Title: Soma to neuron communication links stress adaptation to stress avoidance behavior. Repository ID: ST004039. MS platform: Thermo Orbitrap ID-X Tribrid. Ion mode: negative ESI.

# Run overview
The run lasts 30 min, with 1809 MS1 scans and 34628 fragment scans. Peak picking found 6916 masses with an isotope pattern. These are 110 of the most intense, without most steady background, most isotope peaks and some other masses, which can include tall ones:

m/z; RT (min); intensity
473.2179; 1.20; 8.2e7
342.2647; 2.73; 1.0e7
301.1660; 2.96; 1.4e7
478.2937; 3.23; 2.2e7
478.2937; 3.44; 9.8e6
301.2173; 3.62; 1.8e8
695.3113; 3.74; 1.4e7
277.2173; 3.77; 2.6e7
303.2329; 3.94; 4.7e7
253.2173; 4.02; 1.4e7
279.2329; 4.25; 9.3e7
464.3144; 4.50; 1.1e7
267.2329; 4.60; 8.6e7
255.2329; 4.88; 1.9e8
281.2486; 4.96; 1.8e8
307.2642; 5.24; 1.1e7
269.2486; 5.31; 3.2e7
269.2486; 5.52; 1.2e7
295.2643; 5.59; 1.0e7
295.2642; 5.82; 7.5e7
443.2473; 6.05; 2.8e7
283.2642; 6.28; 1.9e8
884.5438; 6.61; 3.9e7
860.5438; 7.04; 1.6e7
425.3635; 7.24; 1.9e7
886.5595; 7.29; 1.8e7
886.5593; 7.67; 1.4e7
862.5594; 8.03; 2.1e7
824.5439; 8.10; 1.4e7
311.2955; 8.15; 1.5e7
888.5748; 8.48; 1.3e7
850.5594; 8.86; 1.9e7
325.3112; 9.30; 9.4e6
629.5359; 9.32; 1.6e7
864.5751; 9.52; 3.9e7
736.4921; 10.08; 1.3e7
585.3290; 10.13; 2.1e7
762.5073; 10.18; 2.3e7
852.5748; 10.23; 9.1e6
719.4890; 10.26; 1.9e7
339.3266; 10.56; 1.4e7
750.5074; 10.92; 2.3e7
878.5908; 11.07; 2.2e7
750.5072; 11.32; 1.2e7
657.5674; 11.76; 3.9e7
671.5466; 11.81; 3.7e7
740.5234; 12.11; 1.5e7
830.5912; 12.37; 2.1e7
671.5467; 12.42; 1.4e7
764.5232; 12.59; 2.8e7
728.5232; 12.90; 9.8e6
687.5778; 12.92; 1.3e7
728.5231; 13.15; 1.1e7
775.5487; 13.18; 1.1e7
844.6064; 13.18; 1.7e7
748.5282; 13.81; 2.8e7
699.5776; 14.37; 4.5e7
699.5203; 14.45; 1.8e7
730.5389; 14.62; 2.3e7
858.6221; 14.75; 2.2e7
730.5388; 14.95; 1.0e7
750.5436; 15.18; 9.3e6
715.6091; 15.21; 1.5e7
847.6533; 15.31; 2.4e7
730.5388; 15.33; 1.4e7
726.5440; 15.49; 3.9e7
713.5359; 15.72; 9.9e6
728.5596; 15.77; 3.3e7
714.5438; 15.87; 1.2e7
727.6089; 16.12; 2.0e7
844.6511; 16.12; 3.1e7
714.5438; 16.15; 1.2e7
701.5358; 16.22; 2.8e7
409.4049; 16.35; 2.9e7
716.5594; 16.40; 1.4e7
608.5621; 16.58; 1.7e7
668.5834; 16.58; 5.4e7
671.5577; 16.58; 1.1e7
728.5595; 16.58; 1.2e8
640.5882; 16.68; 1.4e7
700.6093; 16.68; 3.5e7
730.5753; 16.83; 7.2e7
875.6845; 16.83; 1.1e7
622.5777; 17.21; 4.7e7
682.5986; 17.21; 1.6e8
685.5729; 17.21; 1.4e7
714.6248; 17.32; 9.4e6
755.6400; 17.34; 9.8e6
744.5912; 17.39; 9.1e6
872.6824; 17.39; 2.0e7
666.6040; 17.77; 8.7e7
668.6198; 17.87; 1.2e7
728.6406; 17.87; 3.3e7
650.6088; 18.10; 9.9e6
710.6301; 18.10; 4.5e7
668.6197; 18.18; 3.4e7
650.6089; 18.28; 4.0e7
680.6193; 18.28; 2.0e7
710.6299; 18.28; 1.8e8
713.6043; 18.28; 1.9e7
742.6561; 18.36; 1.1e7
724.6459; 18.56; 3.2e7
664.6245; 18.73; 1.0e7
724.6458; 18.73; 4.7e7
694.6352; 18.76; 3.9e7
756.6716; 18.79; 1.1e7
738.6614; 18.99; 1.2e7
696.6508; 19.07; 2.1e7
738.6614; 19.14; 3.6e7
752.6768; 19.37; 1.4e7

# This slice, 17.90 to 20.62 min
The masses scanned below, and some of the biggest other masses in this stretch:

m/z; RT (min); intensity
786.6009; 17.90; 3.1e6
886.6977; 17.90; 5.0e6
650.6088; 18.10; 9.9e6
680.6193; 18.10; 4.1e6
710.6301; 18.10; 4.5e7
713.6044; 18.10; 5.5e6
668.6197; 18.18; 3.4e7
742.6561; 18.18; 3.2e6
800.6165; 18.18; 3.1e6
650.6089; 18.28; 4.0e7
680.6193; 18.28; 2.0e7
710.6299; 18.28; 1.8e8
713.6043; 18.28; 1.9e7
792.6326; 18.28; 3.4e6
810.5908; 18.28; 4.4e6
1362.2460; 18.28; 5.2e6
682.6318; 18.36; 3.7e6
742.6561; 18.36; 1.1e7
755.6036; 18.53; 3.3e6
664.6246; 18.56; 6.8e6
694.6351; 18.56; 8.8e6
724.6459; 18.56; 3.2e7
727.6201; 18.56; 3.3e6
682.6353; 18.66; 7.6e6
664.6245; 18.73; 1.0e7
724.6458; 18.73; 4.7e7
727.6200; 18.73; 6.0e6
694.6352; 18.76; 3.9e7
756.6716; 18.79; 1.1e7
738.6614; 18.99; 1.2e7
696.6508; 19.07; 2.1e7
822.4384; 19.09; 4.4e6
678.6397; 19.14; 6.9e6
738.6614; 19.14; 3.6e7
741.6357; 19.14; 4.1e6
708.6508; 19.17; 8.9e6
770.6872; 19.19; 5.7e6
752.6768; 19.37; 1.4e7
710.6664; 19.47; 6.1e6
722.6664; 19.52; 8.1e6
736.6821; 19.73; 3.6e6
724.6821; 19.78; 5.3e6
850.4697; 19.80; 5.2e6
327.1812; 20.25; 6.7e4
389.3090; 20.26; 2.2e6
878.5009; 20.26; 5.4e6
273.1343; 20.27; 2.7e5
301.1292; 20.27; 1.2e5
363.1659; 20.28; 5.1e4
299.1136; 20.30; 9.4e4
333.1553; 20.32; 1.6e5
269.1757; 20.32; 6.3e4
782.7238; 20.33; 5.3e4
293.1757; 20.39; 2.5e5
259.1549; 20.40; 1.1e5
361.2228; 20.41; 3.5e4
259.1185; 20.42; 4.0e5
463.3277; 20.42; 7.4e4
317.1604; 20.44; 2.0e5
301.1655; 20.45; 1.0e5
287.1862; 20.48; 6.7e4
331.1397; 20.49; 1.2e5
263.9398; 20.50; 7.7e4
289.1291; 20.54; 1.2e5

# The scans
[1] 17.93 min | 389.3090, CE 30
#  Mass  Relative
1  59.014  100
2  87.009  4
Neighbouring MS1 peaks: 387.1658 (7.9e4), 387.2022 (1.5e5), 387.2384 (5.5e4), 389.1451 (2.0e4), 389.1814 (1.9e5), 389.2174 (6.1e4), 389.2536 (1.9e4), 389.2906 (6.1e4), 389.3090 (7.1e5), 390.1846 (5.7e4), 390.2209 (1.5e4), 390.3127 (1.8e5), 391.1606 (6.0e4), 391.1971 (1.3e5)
Best ion formula, uncertain: C22H45O3S-. A better scan would help confirm this. (p = 0.71).
Annotated peaks:
- m/z 87.009 C3H3O3-
- m/z 59.014 C2H3O2-

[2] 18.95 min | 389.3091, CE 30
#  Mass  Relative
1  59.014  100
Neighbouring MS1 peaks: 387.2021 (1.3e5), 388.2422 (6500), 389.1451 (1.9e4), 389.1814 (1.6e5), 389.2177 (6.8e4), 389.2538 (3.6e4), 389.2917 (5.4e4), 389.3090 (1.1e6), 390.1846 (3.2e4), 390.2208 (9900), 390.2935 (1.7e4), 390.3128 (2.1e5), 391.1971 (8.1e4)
Best ion formula, uncertain: C22H45O3S-. A better scan would help confirm this. (p = 0.71).
Annotated peaks:
- m/z 59.014 C2H3O2-

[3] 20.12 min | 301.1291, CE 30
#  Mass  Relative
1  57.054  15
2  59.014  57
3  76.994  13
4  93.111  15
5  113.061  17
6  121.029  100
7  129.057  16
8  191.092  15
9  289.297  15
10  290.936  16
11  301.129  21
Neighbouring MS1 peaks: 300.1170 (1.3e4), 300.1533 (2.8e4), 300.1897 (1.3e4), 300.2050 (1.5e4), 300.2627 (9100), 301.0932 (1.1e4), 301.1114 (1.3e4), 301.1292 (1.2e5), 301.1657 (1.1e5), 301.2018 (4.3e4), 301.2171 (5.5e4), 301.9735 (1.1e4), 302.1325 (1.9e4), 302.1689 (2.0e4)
The ion is C14H21O7-. (p = 0.96).
Annotated peaks:
- m/z 301.129 precursor
- m/z 191.092 C8H15O5- (C6H6O2 lost)
- m/z 129.057 C6H9O3- (C8H12O4 lost)
- m/z 121.029 C7H5O2- (C7H16O5 lost)
- m/z 113.061 C6H9O2- (C8H12O5 lost)
- m/z 59.014 C2H3O2-

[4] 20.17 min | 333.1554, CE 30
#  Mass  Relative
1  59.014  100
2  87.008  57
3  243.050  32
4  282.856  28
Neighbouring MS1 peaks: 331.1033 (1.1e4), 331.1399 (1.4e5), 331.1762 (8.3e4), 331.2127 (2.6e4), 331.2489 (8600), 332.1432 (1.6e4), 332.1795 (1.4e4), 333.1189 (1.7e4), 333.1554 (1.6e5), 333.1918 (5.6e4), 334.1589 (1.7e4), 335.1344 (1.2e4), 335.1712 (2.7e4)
The ion is C15H25O8-. (p = 0.92).
Annotated peaks:
- m/z 87.008 C3H3O3-
- m/z 59.014 C2H3O2-

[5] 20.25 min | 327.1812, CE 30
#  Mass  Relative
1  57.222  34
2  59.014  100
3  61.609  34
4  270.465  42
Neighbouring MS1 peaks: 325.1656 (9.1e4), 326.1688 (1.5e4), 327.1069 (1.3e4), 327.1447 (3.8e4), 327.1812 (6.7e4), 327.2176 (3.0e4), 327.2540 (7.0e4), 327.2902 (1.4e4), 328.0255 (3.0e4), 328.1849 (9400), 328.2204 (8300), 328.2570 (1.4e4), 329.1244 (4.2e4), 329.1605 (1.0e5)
Best ion formula, uncertain: C17H27O6-. A better scan would help confirm this. The spectrum may be mixed.

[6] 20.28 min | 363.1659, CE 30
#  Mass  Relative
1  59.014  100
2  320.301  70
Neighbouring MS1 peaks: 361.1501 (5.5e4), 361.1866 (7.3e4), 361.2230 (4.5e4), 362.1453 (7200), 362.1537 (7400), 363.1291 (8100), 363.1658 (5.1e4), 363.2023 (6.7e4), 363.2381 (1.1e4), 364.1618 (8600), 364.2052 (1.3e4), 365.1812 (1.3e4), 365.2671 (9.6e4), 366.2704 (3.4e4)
The ion is C16H27O9-. This ion alone may not settle the call. (p = 0.94) The spectrum may be mixed.
Annotated peaks:
- m/z 59.014 C2H3O2-

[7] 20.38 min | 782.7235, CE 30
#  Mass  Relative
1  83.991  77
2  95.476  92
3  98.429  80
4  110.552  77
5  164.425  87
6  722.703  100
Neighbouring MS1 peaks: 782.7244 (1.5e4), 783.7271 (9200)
The ion is C48H96NO6-. A better scan would help confirm this. Much of the strong signal is not assigned to this ion.

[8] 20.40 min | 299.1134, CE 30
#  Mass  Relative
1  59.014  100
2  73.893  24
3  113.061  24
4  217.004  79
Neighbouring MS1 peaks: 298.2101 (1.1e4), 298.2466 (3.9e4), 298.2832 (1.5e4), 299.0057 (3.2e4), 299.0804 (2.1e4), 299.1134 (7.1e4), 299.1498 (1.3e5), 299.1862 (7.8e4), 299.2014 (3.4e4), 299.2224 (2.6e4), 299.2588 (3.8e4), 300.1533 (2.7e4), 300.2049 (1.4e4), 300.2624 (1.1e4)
The ion is C14H19O7-. (p = 0.93).
Annotated peaks:
- m/z 113.061 C6H9O2- (C8H10O5 lost)
- m/z 59.014 C2H3O2-

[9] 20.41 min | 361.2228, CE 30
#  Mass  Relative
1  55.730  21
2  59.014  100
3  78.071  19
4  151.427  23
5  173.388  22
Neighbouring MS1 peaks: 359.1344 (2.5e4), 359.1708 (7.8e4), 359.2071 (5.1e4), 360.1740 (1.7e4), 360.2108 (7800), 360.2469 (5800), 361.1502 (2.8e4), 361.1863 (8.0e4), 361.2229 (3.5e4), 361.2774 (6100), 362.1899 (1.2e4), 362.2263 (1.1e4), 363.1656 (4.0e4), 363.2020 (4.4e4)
Best ion formula, uncertain: C18H33O7-. A better scan would help confirm this. (p = 0.90) The spectrum may be mixed.
Annotated peaks:
- m/z 59.014 C2H3O2-

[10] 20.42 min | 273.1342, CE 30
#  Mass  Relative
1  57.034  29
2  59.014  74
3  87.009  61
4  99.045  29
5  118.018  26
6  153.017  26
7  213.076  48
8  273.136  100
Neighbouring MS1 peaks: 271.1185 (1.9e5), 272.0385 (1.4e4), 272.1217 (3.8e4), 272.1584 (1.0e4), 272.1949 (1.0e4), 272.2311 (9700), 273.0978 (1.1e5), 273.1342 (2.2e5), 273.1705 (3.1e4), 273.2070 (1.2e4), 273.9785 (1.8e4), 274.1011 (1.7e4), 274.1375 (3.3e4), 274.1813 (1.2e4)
The ion is C13H21O6-. (p = 1.00).
Annotated peaks:
- m/z 273.136 precursor
- m/z 99.045 C5H7O2- (C8H14O4 lost)
- m/z 87.009 C3H3O3- (C10H18O3 lost)
- m/z 59.014 C2H3O2-
- m/z 57.034 C3H5O-

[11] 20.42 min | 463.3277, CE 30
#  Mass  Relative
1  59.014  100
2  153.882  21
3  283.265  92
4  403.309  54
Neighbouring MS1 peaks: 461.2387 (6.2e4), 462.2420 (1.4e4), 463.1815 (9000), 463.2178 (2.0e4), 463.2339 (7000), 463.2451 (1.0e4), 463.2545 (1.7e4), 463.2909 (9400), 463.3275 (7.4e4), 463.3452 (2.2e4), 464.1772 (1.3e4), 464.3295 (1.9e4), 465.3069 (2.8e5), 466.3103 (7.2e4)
The ion is C24H47O8-. This ion alone may not settle the call. (p = 0.92).
Annotated peaks:
- m/z 283.265 C18H35O2- (C6H12O6 lost)
- m/z 59.014 C2H3O2-

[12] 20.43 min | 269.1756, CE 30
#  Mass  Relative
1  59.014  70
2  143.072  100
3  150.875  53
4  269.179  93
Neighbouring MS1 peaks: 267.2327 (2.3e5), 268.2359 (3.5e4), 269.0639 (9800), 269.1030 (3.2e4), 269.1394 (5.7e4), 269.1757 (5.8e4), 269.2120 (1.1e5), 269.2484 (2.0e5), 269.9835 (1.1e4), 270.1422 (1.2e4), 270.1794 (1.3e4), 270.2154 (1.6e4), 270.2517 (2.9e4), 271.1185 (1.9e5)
The ion is C15H25O4-. (p = 0.97).
Annotated peaks:
- m/z 269.179 precursor
- m/z 143.072 C7H11O3- (C8H14O lost)
- m/z 59.014 C2H3O2-

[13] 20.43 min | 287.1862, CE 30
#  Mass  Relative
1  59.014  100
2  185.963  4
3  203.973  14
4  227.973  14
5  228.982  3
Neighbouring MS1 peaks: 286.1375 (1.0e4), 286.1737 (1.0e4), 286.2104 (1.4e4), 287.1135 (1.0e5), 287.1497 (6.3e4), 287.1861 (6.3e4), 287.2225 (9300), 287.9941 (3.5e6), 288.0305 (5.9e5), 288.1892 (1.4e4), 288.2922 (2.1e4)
The ion is C15H27O5-. This ion alone may not settle the call. (p = 0.96).
Annotated peaks:
- m/z 59.014 C2H3O2-

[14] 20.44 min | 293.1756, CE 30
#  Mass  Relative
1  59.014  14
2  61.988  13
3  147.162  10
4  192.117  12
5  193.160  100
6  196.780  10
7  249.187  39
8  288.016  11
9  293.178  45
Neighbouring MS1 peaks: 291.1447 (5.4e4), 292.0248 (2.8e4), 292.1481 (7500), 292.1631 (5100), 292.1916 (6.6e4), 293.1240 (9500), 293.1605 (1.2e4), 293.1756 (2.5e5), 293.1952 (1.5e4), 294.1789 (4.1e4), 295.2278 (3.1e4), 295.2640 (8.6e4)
The ion is C17H25O4-. (p = 0.99).
Annotated peaks:
- m/z 293.178 precursor
- m/z 249.187 C16H25O2- (CO2 lost)
- m/z 193.160 C13H21O- (C4H4O3 lost)
- m/z 59.014 C2H3O2-

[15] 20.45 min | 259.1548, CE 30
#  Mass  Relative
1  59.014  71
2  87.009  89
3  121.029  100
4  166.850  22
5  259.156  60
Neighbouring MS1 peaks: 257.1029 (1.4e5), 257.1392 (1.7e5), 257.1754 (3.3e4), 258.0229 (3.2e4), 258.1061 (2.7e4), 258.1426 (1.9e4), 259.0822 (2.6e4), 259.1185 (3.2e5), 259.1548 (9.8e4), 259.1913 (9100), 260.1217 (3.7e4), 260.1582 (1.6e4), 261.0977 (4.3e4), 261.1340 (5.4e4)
The ion is C13H23O5-. (p = 0.99).
Annotated peaks:
- m/z 259.156 precursor
- m/z 121.029 C7H5O2-
- m/z 87.009 C3H3O3- (C10H20O2 lost)
- m/z 59.014 C2H3O2-

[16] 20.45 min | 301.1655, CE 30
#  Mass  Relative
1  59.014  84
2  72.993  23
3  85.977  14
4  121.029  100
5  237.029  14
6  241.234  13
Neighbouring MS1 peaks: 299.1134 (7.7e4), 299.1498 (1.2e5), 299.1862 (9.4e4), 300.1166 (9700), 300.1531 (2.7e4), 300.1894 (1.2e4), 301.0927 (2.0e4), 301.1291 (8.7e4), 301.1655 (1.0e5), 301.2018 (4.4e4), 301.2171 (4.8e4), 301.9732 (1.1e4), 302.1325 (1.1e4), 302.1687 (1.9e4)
The ion is C15H25O6-. (p = 0.96).
Annotated peaks:
- m/z 121.029 C7H5O2-
- m/z 72.993 C2HO3-
- m/z 59.014 C2H3O2-

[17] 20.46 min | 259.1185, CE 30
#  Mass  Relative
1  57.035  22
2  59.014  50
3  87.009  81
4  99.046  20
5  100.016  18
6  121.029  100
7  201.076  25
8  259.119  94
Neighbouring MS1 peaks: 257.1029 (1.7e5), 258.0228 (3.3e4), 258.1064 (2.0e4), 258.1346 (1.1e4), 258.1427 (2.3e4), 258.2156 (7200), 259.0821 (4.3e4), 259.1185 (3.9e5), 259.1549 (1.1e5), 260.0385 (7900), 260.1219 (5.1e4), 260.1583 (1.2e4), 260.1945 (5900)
The ion is C12H19O6-. (p = 0.97).
Annotated peaks:
- m/z 259.119 precursor
- m/z 121.029 C7H5O2-
- m/z 99.046 C5H7O2- (C7H12O4 lost)
- m/z 87.009 C3H3O3- (C9H16O3 lost)
- m/z 59.014 C2H3O2-
- m/z 57.035 C3H5O-

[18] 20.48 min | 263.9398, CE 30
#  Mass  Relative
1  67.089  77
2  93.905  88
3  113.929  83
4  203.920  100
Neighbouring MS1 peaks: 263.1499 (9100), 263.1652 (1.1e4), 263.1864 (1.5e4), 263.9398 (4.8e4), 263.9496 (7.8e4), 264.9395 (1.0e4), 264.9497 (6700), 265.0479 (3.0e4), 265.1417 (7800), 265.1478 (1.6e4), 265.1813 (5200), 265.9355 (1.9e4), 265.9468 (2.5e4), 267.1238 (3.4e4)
Reads as inorganic or metal-containing ion. (p = 0.65) The spectrum may be mixed.

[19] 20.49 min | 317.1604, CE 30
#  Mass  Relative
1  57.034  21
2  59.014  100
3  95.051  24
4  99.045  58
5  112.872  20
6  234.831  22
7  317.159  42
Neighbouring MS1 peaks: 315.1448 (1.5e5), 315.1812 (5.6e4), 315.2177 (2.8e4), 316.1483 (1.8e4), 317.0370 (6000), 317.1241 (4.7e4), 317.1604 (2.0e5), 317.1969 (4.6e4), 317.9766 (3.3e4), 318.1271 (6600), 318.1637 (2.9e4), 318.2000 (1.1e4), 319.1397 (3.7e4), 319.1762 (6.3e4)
Best ion formula, uncertain: C15H25O7-. (p = 0.66).
Annotated peaks:
- m/z 317.159 precursor
- m/z 99.045 C5H7O2-
- m/z 95.051 C6H7O-
- m/z 59.014 C2H3O2-
- m/z 57.034 C3H5O-

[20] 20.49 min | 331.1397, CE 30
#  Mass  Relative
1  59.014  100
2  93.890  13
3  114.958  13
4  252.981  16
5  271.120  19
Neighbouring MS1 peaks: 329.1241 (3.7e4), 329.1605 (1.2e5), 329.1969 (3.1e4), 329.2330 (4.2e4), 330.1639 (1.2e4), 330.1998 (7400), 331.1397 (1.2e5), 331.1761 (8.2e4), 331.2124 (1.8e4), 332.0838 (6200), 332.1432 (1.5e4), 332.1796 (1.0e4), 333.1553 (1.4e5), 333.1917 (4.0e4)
The ion is C15H23O8-. (p = 0.92).
Annotated peaks:
- m/z 59.014 C2H3O2-

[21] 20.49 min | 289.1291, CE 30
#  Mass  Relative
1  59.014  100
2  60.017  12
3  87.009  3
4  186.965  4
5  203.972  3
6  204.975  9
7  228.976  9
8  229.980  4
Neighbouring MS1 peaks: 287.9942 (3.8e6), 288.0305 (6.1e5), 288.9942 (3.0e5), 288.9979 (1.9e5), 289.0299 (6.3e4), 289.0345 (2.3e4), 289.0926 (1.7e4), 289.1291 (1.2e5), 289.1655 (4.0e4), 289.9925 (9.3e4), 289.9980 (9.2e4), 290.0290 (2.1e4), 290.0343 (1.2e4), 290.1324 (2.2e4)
The ion is C13H21O7-. This ion alone may not settle the call. (p = 0.97).
Annotated peaks:
- m/z 59.014 C2H3O2-

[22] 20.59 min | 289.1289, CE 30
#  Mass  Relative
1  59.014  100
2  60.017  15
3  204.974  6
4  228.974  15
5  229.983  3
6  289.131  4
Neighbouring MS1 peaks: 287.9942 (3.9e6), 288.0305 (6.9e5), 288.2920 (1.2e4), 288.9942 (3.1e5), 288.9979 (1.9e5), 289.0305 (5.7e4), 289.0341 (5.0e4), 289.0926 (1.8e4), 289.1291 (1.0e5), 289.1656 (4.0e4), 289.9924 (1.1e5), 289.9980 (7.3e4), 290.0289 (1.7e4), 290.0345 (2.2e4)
Best ion formula, uncertain: C13H21O7-. This ion alone may not settle the call. (p = 0.84) The spectrum may be mixed.
Annotated peaks:
- m/z 289.131 precursor
- m/z 59.014 C2H3O2-

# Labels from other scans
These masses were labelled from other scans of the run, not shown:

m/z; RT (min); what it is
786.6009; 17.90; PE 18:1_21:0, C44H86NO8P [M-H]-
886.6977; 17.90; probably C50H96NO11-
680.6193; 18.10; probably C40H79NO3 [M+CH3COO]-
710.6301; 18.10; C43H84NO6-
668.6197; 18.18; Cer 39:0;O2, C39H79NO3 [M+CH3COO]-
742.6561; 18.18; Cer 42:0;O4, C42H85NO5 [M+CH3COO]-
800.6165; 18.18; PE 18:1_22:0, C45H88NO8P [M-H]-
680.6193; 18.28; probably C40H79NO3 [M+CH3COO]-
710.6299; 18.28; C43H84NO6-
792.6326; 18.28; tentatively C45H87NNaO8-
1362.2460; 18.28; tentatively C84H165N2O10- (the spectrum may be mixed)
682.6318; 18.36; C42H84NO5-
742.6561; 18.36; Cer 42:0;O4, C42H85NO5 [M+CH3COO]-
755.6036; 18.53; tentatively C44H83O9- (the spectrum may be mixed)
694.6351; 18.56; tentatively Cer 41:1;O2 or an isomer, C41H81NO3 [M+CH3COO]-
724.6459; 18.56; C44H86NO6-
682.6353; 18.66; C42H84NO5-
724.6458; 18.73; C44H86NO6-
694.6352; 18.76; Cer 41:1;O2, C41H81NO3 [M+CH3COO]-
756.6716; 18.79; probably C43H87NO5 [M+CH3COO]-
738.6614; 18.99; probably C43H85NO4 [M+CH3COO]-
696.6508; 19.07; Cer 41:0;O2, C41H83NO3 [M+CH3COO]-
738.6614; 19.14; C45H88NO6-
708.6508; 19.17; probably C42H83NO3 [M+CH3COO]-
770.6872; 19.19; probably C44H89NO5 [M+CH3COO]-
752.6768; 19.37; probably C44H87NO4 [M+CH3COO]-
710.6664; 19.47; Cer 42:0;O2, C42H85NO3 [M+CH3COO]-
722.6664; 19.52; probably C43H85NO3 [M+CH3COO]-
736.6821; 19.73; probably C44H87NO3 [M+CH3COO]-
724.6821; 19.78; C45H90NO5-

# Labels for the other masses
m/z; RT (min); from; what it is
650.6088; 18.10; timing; probably [M-H]- of the molecule that gives 710.6301 (C41H81NO4)
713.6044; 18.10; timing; probably [M+NO3]- of the molecule that gives 710.6301 (C41H81NO4)
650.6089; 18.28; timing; probably [M-H]- of the molecule that gives 710.6299 (C41H81NO4)
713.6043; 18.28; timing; probably [M+NO3]- of the molecule that gives 710.6299 (C41H81NO4)
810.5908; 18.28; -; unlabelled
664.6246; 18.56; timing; probably [M-H]- of the molecule that gives 724.6459 (C42H83NO4)
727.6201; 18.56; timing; probably [M+NO3]- of the molecule that gives 724.6459 (C42H83NO4)
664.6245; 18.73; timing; probably [M-H]- of the molecule that gives 724.6458 (C42H83NO4)
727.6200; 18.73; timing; probably [M+NO3]- of the molecule that gives 724.6458 (C42H83NO4)
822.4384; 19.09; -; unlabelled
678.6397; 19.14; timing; probably [M-H]- of the molecule that gives 738.6614 (C43H85NO4)
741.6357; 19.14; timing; probably [M+NO3]- of the molecule that gives 738.6614 (C43H85NO4)
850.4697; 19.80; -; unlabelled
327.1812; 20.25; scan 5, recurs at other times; tentatively C17H27O6- (the spectrum may be mixed) (perhaps background, or a peak's tail)
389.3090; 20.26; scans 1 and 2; tentatively C22H45O3S-
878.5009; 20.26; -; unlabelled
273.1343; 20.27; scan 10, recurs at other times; C13H21O6- (perhaps background, or a peak's tail)
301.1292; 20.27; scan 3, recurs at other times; C14H21O7- (perhaps background, or a peak's tail)
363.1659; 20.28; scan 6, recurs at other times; probably C16H27O9- (the spectrum may be mixed) (perhaps background, or a peak's tail)
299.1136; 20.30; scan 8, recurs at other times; C14H19O7- (perhaps background, or a peak's tail)
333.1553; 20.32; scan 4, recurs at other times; C15H25O8- (perhaps background, or a peak's tail)
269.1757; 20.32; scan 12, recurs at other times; C15H25O4- (perhaps background, or a peak's tail)
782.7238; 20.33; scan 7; probably C48H96NO6- (the spectrum may be mixed)
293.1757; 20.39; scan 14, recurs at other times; C17H25O4- (perhaps background, or a peak's tail)
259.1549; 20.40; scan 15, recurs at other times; C13H23O5- (perhaps background, or a peak's tail)
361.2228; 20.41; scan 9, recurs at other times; tentatively C18H33O7- (the spectrum may be mixed) (perhaps background, or a peak's tail)
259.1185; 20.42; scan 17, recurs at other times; C12H19O6- (perhaps background, or a peak's tail)
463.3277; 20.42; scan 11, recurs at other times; probably C24H47O8- (perhaps background, or a peak's tail)
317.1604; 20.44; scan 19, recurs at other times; tentatively C15H25O7- (perhaps background, or a peak's tail)
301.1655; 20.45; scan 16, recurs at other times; C15H25O6- (perhaps background, or a peak's tail)
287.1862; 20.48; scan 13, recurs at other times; probably C15H27O5- (perhaps background, or a peak's tail)
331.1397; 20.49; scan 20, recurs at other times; C15H23O8- (perhaps background, or a peak's tail)
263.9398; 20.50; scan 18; probably an inorganic or metal-containing ion
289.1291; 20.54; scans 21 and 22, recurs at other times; probably C13H21O7- (perhaps background, or a peak's tail)

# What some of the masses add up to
- At 18.10 min, 3 masses probably come from one molecule, C41H81NO4: 710.6301 [M+CH3COO]-, 650.6088 [M-H]- and 713.6044 [M+NO3]-.
- At 18.28 min, 3 masses probably come from one molecule, C41H81NO4: 710.6299 [M+CH3COO]-, 650.6089 [M-H]- and 713.6043 [M+NO3]-.
- At 18.56 min, 3 masses probably come from one molecule, C42H83NO4: 724.6459 [M+CH3COO]-, 664.6246 [M-H]- and 727.6201 [M+NO3]-.
- At 18.73 min, 3 masses probably come from one molecule, C42H83NO4: 724.6458 [M+CH3COO]-, 664.6245 [M-H]- and 727.6200 [M+NO3]-.
- At 19.14 min, 3 masses probably come from one molecule, C43H85NO4: 738.6614 [M+CH3COO]-, 678.6397 [M-H]- and 741.6357 [M+NO3]-.